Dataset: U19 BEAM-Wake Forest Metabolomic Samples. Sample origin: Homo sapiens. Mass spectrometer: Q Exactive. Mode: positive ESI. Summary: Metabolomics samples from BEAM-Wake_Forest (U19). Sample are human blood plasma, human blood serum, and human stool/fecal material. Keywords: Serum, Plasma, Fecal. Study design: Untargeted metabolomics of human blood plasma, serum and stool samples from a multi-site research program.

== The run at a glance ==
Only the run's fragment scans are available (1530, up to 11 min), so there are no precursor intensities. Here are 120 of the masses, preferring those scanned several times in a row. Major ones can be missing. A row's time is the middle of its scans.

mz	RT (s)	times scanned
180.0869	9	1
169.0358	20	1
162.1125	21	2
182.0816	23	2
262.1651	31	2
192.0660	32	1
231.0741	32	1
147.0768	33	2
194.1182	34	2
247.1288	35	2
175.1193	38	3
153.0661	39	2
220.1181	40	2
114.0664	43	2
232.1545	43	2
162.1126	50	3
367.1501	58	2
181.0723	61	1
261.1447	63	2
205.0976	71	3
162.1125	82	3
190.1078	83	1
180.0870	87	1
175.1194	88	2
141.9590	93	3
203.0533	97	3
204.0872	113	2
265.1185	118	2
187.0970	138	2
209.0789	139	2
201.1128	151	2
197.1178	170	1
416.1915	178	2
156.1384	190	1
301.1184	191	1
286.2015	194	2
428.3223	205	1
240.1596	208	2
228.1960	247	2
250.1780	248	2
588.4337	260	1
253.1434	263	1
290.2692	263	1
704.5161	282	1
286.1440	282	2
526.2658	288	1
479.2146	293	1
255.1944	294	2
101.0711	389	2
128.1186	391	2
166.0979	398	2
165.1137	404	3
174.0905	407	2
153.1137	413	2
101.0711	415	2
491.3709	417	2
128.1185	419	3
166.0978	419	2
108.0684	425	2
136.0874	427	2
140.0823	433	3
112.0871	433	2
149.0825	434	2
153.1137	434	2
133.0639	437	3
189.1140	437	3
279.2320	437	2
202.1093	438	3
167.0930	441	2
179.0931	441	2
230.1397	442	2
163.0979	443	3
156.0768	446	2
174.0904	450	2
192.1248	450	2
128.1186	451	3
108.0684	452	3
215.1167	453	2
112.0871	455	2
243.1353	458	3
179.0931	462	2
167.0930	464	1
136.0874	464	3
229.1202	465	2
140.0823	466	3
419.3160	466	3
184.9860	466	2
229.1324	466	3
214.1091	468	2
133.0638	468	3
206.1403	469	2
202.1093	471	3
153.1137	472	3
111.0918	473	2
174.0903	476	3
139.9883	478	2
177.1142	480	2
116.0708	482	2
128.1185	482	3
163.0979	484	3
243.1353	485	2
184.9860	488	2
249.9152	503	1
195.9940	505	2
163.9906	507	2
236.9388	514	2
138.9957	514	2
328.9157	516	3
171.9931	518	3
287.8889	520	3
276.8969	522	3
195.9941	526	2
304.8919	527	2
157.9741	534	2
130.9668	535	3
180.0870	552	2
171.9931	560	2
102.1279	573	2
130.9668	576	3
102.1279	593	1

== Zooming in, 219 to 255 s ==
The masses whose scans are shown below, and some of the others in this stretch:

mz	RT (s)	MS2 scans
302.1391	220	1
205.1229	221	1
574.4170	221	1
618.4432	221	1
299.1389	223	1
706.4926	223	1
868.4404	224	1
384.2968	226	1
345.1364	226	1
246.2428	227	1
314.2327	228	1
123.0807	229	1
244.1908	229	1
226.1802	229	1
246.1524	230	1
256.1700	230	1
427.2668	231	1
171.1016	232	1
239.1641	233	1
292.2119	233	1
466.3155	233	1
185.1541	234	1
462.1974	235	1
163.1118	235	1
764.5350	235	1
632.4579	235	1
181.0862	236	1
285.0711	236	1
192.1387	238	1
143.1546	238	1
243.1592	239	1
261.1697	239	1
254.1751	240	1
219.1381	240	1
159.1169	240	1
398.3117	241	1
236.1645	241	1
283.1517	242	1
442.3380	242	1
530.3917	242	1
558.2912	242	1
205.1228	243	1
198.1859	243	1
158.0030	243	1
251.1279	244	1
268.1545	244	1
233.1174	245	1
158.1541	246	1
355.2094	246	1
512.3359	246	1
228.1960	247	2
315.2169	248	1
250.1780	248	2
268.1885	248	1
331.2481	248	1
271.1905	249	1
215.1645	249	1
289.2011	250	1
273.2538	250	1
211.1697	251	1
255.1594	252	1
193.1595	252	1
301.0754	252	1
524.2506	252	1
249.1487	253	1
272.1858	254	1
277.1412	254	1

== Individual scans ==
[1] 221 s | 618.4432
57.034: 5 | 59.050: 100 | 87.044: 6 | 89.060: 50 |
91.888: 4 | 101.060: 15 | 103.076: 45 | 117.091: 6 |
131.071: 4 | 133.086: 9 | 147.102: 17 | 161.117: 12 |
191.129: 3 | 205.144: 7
Likely formula C29H60O12 ([M+NH4]+, ion C29H64NO12+). Likely class: Organooxygen compounds.
Candidates for C29H60O12 [M+NH4]+, with the chance of each:
- CCCCCCOCCOCCOCCOCCOCCOCCOCCOCCOCCOCCOCCOC 0.44
- not listed 0.56

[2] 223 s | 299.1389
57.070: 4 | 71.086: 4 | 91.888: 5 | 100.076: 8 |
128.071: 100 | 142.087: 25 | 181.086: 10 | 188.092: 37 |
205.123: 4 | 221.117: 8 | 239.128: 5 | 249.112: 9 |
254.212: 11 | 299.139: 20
Tentative composition C17H19N2O3+. This scan alone may not settle the call.

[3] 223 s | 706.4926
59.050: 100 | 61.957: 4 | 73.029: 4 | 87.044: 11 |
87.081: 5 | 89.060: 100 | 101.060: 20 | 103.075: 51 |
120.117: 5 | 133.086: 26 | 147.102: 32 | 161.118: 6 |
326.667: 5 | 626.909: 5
Tentative composition C33H72NO14+.
Candidates for C33H68O14 [M+NH4]+, with the chance of each:
- CCCCCCOCCOCCOCCOCCOCCOCCOCCOCCOCCOCCOCCOCCOCCOC (in silico) 0.12
- not listed 0.88

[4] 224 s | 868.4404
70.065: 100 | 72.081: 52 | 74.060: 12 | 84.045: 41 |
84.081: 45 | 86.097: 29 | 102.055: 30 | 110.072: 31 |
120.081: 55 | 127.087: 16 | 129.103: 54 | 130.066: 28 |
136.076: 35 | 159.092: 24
Small ions: 129.103 C6H13N2O+, 120.081 C8H10N+, 84.081 C5H10N+, 72.081 C4H10N+, 70.065 C4H8N+. No formula scored well. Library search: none.

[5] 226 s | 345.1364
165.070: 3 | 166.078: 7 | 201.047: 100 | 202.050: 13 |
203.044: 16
[M+H]+ of C19H21ClN2O2, probably De(carboxymethoxy) cetirizine acetic acid, O=C(O)CN1CCN(C(c2ccccc2)c2ccc(Cl)cc2)CC1. Likely class: Benzene and substituted derivatives.
Candidates for C19H21ClN2O2 [M+H]+, with the chance of each:
- De(carboxymethoxy) cetirizine acetic acid, O=C(O)CN1CCN(C(c2ccccc2)c2ccc(Cl)cc2)CC1 0.77
- not listed 0.23

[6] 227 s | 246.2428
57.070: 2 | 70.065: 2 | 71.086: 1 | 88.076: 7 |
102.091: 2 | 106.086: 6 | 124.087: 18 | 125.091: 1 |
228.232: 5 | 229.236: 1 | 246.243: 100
Neutral losses: H2O to 228.232. Peaks explained: 228.232 C14H30NO+, 71.086 C5H11+, 57.070 C4H9+. The ion is C14H32NO2+. Likely class: Fatty Acyls.

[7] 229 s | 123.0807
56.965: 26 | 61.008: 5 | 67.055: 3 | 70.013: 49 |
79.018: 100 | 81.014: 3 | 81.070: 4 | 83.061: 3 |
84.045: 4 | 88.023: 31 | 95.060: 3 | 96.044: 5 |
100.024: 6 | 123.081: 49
Likely formula C8H10O ([M+H]+, ion C8H11O+).

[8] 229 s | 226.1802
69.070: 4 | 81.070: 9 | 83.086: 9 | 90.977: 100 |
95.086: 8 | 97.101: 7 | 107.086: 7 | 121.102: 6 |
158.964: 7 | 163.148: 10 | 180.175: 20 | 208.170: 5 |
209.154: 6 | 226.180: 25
Neutral losses: CH2O2 to 180.175. Fragments: 180.175 C12H22N+, 163.148 C12H19+, 107.086 C8H11+, 95.086 C7H11+, 83.086 C6H11+, 81.070 C6H9+. Tentative composition C13H24NO2+. Much of the strong signal is not assigned to this ion.

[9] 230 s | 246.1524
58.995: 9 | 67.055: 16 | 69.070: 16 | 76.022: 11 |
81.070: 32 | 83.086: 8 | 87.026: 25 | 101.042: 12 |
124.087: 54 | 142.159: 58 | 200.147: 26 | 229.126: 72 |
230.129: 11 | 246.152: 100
Neutral losses: NH3 to 229.126, CH2O2 to 200.147. Assigned ions: 229.126 C12H21O2S+, 142.159 C9H20N+, 81.070 C6H9+. [M+H]+ of C12H23NO2S; best candidate, uncertain: 2-octyl-1,3-thiazolidine-4-carboxylic acid, CCCCCCCCC1NC(C(=O)O)CS1. Likely class: Carboxylic acids and derivatives.
Candidates for C12H23NO2S [M+H]+, with the chance of each:
- 2-octyl-1,3-thiazolidine-4-carboxylic acid, CCCCCCCCC1NC(C(=O)O)CS1 0.67
- 2-heptyl-2-methyl-1,3-thiazolidine-4-carboxylic acid, CCCCCCCC1(C)NC(C(=O)O)CS1 0.03
- not listed 0.30

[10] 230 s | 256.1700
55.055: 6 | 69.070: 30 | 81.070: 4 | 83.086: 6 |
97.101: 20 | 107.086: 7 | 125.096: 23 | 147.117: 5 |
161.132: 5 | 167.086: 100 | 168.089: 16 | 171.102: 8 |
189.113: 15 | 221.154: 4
Fragments: 167.086 C13H11+, 125.096 C8H13O+, 97.101 C7H13+, 69.070 C5H9+. Tentative composition C17H22NO+.

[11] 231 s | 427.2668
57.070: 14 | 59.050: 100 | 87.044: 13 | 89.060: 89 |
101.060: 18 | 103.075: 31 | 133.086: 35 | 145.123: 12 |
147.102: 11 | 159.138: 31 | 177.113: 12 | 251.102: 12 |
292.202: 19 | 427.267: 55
Likely formula C21H40O7 ([M+Na]+, ion C21H40NaO7+). This ion alone may not settle the call.

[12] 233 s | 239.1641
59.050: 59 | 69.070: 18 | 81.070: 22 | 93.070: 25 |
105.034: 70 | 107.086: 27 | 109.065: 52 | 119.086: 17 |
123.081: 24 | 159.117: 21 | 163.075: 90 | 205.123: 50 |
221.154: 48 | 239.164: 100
Neutral losses: H2O to 221.154. Fragments: 205.123 C13H17O2+, 109.065 C7H9O+, 105.034 C7H5O+, 59.050 C3H7O+. The ion is C14H23O3+.

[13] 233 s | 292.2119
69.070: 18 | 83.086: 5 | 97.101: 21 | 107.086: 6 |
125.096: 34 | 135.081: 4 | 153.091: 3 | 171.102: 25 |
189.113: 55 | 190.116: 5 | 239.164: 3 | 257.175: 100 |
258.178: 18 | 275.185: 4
Neutral losses: H2O + NH3 to 257.175. Fragments: 257.175 C14H25O4+, 189.113 C9H17O4+, 125.096 C8H13O+, 97.101 C7H13+. [M+NH4]+ of C14H26O5; best candidate, uncertain: neopentyl glycol azelate, CC(C)(CO)COC(=O)CCCCCCCC(=O)O. Likely class: Hydroxy acids and derivatives.
Candidates for C14H26O5 [M+NH4]+, with the chance of each:
- neopentyl glycol azelate, CC(C)(CO)COC(=O)CCCCCCCC(=O)O 0.54
- 9-(5-hydroxypentoxy)-9-oxononanoic acid, O=C(O)CCCCCCCC(=O)OCCCCCO 0.04
- not listed 0.42

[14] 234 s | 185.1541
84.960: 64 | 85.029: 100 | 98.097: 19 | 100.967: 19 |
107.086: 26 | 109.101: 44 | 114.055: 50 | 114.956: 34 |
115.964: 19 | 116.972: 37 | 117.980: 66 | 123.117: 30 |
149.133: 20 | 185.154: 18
Neutral losses: 2 H2O to 149.133. Fragments: 123.117 C9H15+, 109.101 C8H13+, 85.029 C4H5O2+. Likely formula C11H20O2 ([M+H]+, ion C11H21O2+). Much of the strong signal is not assigned to this ion.

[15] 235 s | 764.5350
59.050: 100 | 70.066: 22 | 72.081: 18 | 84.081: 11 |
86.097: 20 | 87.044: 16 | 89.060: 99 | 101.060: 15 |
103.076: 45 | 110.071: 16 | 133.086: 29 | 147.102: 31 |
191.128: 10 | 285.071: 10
Small ions: 147.102 C7H15O3+, 133.086 C6H13O3+, 103.076 C5H11O2+, 89.060 C4H9O2+, 59.050 C3H7O+. No formula scored well. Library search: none.

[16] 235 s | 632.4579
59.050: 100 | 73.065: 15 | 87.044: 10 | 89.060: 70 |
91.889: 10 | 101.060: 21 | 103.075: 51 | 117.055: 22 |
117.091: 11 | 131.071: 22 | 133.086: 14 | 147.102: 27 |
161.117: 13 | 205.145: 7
Assigned ions: 89.060 C4H9O2+, 59.050 C3H7O+. Likely formula C30H62O12 ([M+NH4]+, ion C30H66NO12+). Likely class: Organooxygen compounds.
Candidates for C30H62O12 [M+NH4]+, with the chance of each:
- CCCCCCCOCCOCCOCCOCCOCCOCCOCCOCCOCCOCCOCCOC 0.33
- not listed 0.67

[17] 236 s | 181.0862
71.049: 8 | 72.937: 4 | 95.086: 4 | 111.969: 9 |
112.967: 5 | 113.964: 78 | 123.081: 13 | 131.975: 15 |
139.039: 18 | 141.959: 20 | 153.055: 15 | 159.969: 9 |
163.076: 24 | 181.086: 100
Neutral losses: H2O to 163.076, C2H4 to 153.055, C3H6 to 139.039. Assigned ions: 163.076 C10H11O2+, 153.055 C8H9O3+, 139.039 C7H7O3+, 123.081 C8H11O+. Likely formula C10H12O3 ([M+H]+, ion C10H13O3+).

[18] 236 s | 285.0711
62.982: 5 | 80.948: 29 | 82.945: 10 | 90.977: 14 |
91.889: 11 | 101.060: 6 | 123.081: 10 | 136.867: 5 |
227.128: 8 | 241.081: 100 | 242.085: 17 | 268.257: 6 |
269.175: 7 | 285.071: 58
Neutral losses: CO2 to 241.081. Small ions: 101.060 C5H9O2+. No formula scored well. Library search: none.

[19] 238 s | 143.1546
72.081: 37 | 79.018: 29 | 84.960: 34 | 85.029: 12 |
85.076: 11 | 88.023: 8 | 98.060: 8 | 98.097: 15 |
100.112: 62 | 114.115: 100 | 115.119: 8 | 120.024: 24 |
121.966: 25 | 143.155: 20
Neutral losses: C2H7N to 98.097. Assigned ions: 100.112 C6H14N+, 98.097 C6H12N+, 72.081 C4H10N+. Likely formula C8H18N2 ([M+H]+, ion C8H19N2+).

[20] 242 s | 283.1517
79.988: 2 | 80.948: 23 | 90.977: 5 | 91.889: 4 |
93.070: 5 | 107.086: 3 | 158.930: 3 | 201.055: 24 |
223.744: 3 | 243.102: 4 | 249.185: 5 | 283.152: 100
Tentative composition C13H24NaO5+. This ion alone may not settle the call.

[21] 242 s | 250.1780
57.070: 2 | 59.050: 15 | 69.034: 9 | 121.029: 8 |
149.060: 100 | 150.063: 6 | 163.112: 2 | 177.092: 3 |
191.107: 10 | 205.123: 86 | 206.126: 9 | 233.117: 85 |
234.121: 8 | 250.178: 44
The ion is C13H25NNaO2+. This ion alone may not settle the call. Much of the strong signal is not assigned to this ion.

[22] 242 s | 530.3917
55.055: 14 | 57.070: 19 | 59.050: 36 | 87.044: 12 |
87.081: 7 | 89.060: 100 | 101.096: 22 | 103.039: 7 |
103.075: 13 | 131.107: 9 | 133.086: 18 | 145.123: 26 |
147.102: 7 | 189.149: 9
Fragment formulas: 89.060 C4H9O2+, 59.050 C3H7O+. Likely formula C25H52O10 ([M+NH4]+, ion C25H56NO10+). Likely class: Organooxygen compounds.
Candidates for C25H52O10 [M+NH4]+, with the chance of each:
- CCCCOCCOCCOCCOCCOCCOCCOCCOCCOCCOC(C)C 0.07
- CCCCOCCOCCOCCOCCOCCOCCOCCOCCOCCOCCC (in silico) 0.03
- not listed 0.90

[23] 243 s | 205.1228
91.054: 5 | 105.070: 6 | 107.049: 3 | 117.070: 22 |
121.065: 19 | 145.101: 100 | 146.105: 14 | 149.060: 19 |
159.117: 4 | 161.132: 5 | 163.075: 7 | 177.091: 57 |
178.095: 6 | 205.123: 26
Neutral losses: C2H4 to 177.091, C4H8 to 149.060, C2H4O2 to 145.101. The ion is C13H17O2+. This scan alone may not settle the call.

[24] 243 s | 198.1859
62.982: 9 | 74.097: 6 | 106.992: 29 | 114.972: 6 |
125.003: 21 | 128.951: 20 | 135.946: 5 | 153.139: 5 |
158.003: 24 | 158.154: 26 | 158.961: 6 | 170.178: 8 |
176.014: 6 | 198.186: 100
Tentative composition C12H24NO+. This spectrum alone may not be enough to confirm it.

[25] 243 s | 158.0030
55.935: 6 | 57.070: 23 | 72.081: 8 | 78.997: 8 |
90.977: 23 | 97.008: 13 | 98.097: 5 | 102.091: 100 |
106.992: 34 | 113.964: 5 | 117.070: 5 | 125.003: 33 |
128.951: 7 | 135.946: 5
No formula scored well. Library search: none.

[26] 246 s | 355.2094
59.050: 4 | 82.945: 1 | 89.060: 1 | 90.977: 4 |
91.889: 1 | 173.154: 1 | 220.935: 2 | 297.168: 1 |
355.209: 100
The ion is C17H32NaO6+. This ion alone may not settle the call.

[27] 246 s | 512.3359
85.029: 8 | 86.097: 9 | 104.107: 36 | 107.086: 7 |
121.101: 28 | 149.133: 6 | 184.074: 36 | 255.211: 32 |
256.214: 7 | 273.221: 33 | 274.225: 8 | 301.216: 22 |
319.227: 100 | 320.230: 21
Fragment formulas: 184.074 C5H15NO4P+, 104.107 C5H14NO+. Tentatively the lipid LPC 16:0;O (C24H50NO8P, [M+H]+).

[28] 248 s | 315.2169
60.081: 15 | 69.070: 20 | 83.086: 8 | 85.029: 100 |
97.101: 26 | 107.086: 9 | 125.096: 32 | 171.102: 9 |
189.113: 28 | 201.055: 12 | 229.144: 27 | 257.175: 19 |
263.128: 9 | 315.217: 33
Assigned ions: 229.144 C12H21O4+, 189.113 C9H17O4+, 125.096 C8H13O+, 85.029 C4H5O2+. Tentative composition C17H31O5+.

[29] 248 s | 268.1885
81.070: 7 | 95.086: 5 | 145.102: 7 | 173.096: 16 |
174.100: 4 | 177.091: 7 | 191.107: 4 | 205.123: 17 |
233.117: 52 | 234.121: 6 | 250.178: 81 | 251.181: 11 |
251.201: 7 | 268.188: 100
Neutral losses: H2O to 250.178. No formula scored well. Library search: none.

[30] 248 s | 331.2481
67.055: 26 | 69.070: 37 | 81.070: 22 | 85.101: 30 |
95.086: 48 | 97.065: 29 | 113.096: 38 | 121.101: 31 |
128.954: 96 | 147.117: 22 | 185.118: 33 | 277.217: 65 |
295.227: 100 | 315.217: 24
Neutral losses: 2 H2O to 295.227, 3 H2O to 277.217. Assigned ions: 295.227 C18H31O3+, 277.217 C18H29O2+, 185.118 C10H17O3+, 113.096 C7H13O+, 95.086 C7H11+, 69.070 C5H9+. Tentative composition C18H35O5+.

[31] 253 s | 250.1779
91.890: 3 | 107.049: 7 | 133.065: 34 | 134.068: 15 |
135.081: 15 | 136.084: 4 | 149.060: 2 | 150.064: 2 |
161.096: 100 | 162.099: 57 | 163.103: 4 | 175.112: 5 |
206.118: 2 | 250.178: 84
The ion is C13H25NNaO2+. This ion alone may not settle the call. Much of the strong signal is not assigned to this ion.

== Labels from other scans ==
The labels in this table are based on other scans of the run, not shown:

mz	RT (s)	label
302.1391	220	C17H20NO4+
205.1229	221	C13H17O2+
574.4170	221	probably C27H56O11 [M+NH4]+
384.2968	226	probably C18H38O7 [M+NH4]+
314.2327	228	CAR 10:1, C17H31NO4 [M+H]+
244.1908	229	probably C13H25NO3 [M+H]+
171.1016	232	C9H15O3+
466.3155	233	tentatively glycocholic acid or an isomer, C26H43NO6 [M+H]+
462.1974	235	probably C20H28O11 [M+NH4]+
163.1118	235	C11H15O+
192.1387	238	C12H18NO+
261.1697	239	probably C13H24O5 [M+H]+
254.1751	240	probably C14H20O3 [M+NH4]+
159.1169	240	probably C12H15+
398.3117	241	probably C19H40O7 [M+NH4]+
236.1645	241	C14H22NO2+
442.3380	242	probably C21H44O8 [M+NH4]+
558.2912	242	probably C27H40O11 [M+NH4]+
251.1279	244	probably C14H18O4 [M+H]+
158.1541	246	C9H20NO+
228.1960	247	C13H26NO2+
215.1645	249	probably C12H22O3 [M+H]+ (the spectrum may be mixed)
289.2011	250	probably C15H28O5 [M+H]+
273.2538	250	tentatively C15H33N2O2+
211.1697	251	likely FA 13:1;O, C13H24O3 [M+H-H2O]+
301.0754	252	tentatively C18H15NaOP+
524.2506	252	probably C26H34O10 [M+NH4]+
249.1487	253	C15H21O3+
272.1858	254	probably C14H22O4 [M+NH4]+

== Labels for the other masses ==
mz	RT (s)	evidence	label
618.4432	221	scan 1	probably C29H60O12 [M+NH4]+
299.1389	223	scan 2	tentatively C17H19N2O3+
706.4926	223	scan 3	tentatively C33H72NO14+
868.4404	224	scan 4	unassigned
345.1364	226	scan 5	likely De(carboxymethoxy) cetirizine acetic acid, C19H21ClN2O2 [M+H]+
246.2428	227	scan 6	C14H32NO2+
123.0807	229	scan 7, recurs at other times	probably C8H10O [M+H]+ (perhaps background, or a peak's tail)
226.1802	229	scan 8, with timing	probably [M+H-H2O]+ of the molecule that gives 244.1908 (C13H25NO3)
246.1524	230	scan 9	tentatively 2-octyl-1,3-thiazolidine-4-carboxylic acid, C12H23NO2S [M+H]+
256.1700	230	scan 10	tentatively C17H22NO+
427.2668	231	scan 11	probably C21H40O7 [M+Na]+
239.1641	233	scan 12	C14H23O3+
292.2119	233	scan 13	tentatively neopentyl glycol azelate, C14H26O5 [M+NH4]+, usually a lab contaminant
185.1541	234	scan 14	probably C11H20O2 [M+H]+ (the spectrum may be mixed)
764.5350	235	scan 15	unassigned
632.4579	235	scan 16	probably C30H62O12 [M+NH4]+
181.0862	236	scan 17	probably C10H12O3 [M+H]+
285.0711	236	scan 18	unassigned
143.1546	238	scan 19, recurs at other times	probably C8H18N2 [M+H]+ (perhaps background, or a peak's tail)
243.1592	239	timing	probably [M+H-H2O]+ of the molecule that gives 261.1697 (C13H24O5)
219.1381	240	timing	probably [M+H-H2O]+ of the molecule that gives 254.1751 (C14H20O3)
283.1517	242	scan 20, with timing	probably [M+Na]+ of the molecule that gives 261.1697 (C13H24O5)
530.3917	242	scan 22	probably C25H52O10 [M+NH4]+
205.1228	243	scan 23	probably C13H17O2+
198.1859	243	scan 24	tentatively C12H24NO+
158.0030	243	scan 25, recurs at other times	unassigned (perhaps background, or a peak's tail)
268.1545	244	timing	probably [M+NH4]+ of the molecule that gives 251.1279 (C14H18O4)
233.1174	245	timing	probably [M+H-H2O]+ of the molecule that gives 251.1279 (C14H18O4)
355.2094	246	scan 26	probably C17H32NaO6+
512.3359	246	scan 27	tentatively LPC 16:0;O, C24H50NO8P [M+H]+
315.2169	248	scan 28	tentatively C17H31O5+
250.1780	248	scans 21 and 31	probably C13H25NNaO2+ (the spectrum may be mixed)
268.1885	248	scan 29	unassigned
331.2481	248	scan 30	tentatively C18H35O5+
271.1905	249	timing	probably [M+H-H2O]+ of the molecule that gives 289.2011 (C15H28O5)
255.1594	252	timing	probably [M+H]+ of the molecule that gives 272.1858 (C14H22O4)
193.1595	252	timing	probably [M+H-2H2O]+ of the molecule that gives 211.1697 (likely FA 13:1;O)
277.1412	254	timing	probably [M+Na]+ of the molecule that gives 272.1858 (C14H22O4)

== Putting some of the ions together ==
- At 229 s, 2 masses probably come from one molecule, C13H25NO3: 244.1908 [M+H]+ and 226.1802 [M+H-H2O]+.
- At 239 s, 3 masses probably come from one molecule, C13H24O5: 261.1697 [M+H]+, 283.1517 [M+Na]+ and 243.1592 [M+H-H2O]+.
- At 240 s, 2 masses probably come from one molecule, C14H20O3: 254.1751 [M+NH4]+ and 219.1381 [M+H-H2O]+.
- At 244 s, 3 masses probably come from one molecule, C14H18O4: 251.1279 [M+H]+, 268.1545 [M+NH4]+ and 233.1174 [M+H-H2O]+.
- At 250 s, 2 masses probably come from one molecule, C15H28O5: 289.2011 [M+H]+ and 271.1905 [M+H-H2O]+.
- At 251 s, 2 masses probably come from one molecule, likely FA 13:1;O (C13H24O3): 211.1697 [M+H-H2O]+ and 193.1595 [M+H-2H2O]+.
- At 254 s, 3 masses probably come from one molecule, C14H22O4: 272.1858 [M+NH4]+, 255.1594 [M+H]+ and 277.1412 [M+Na]+.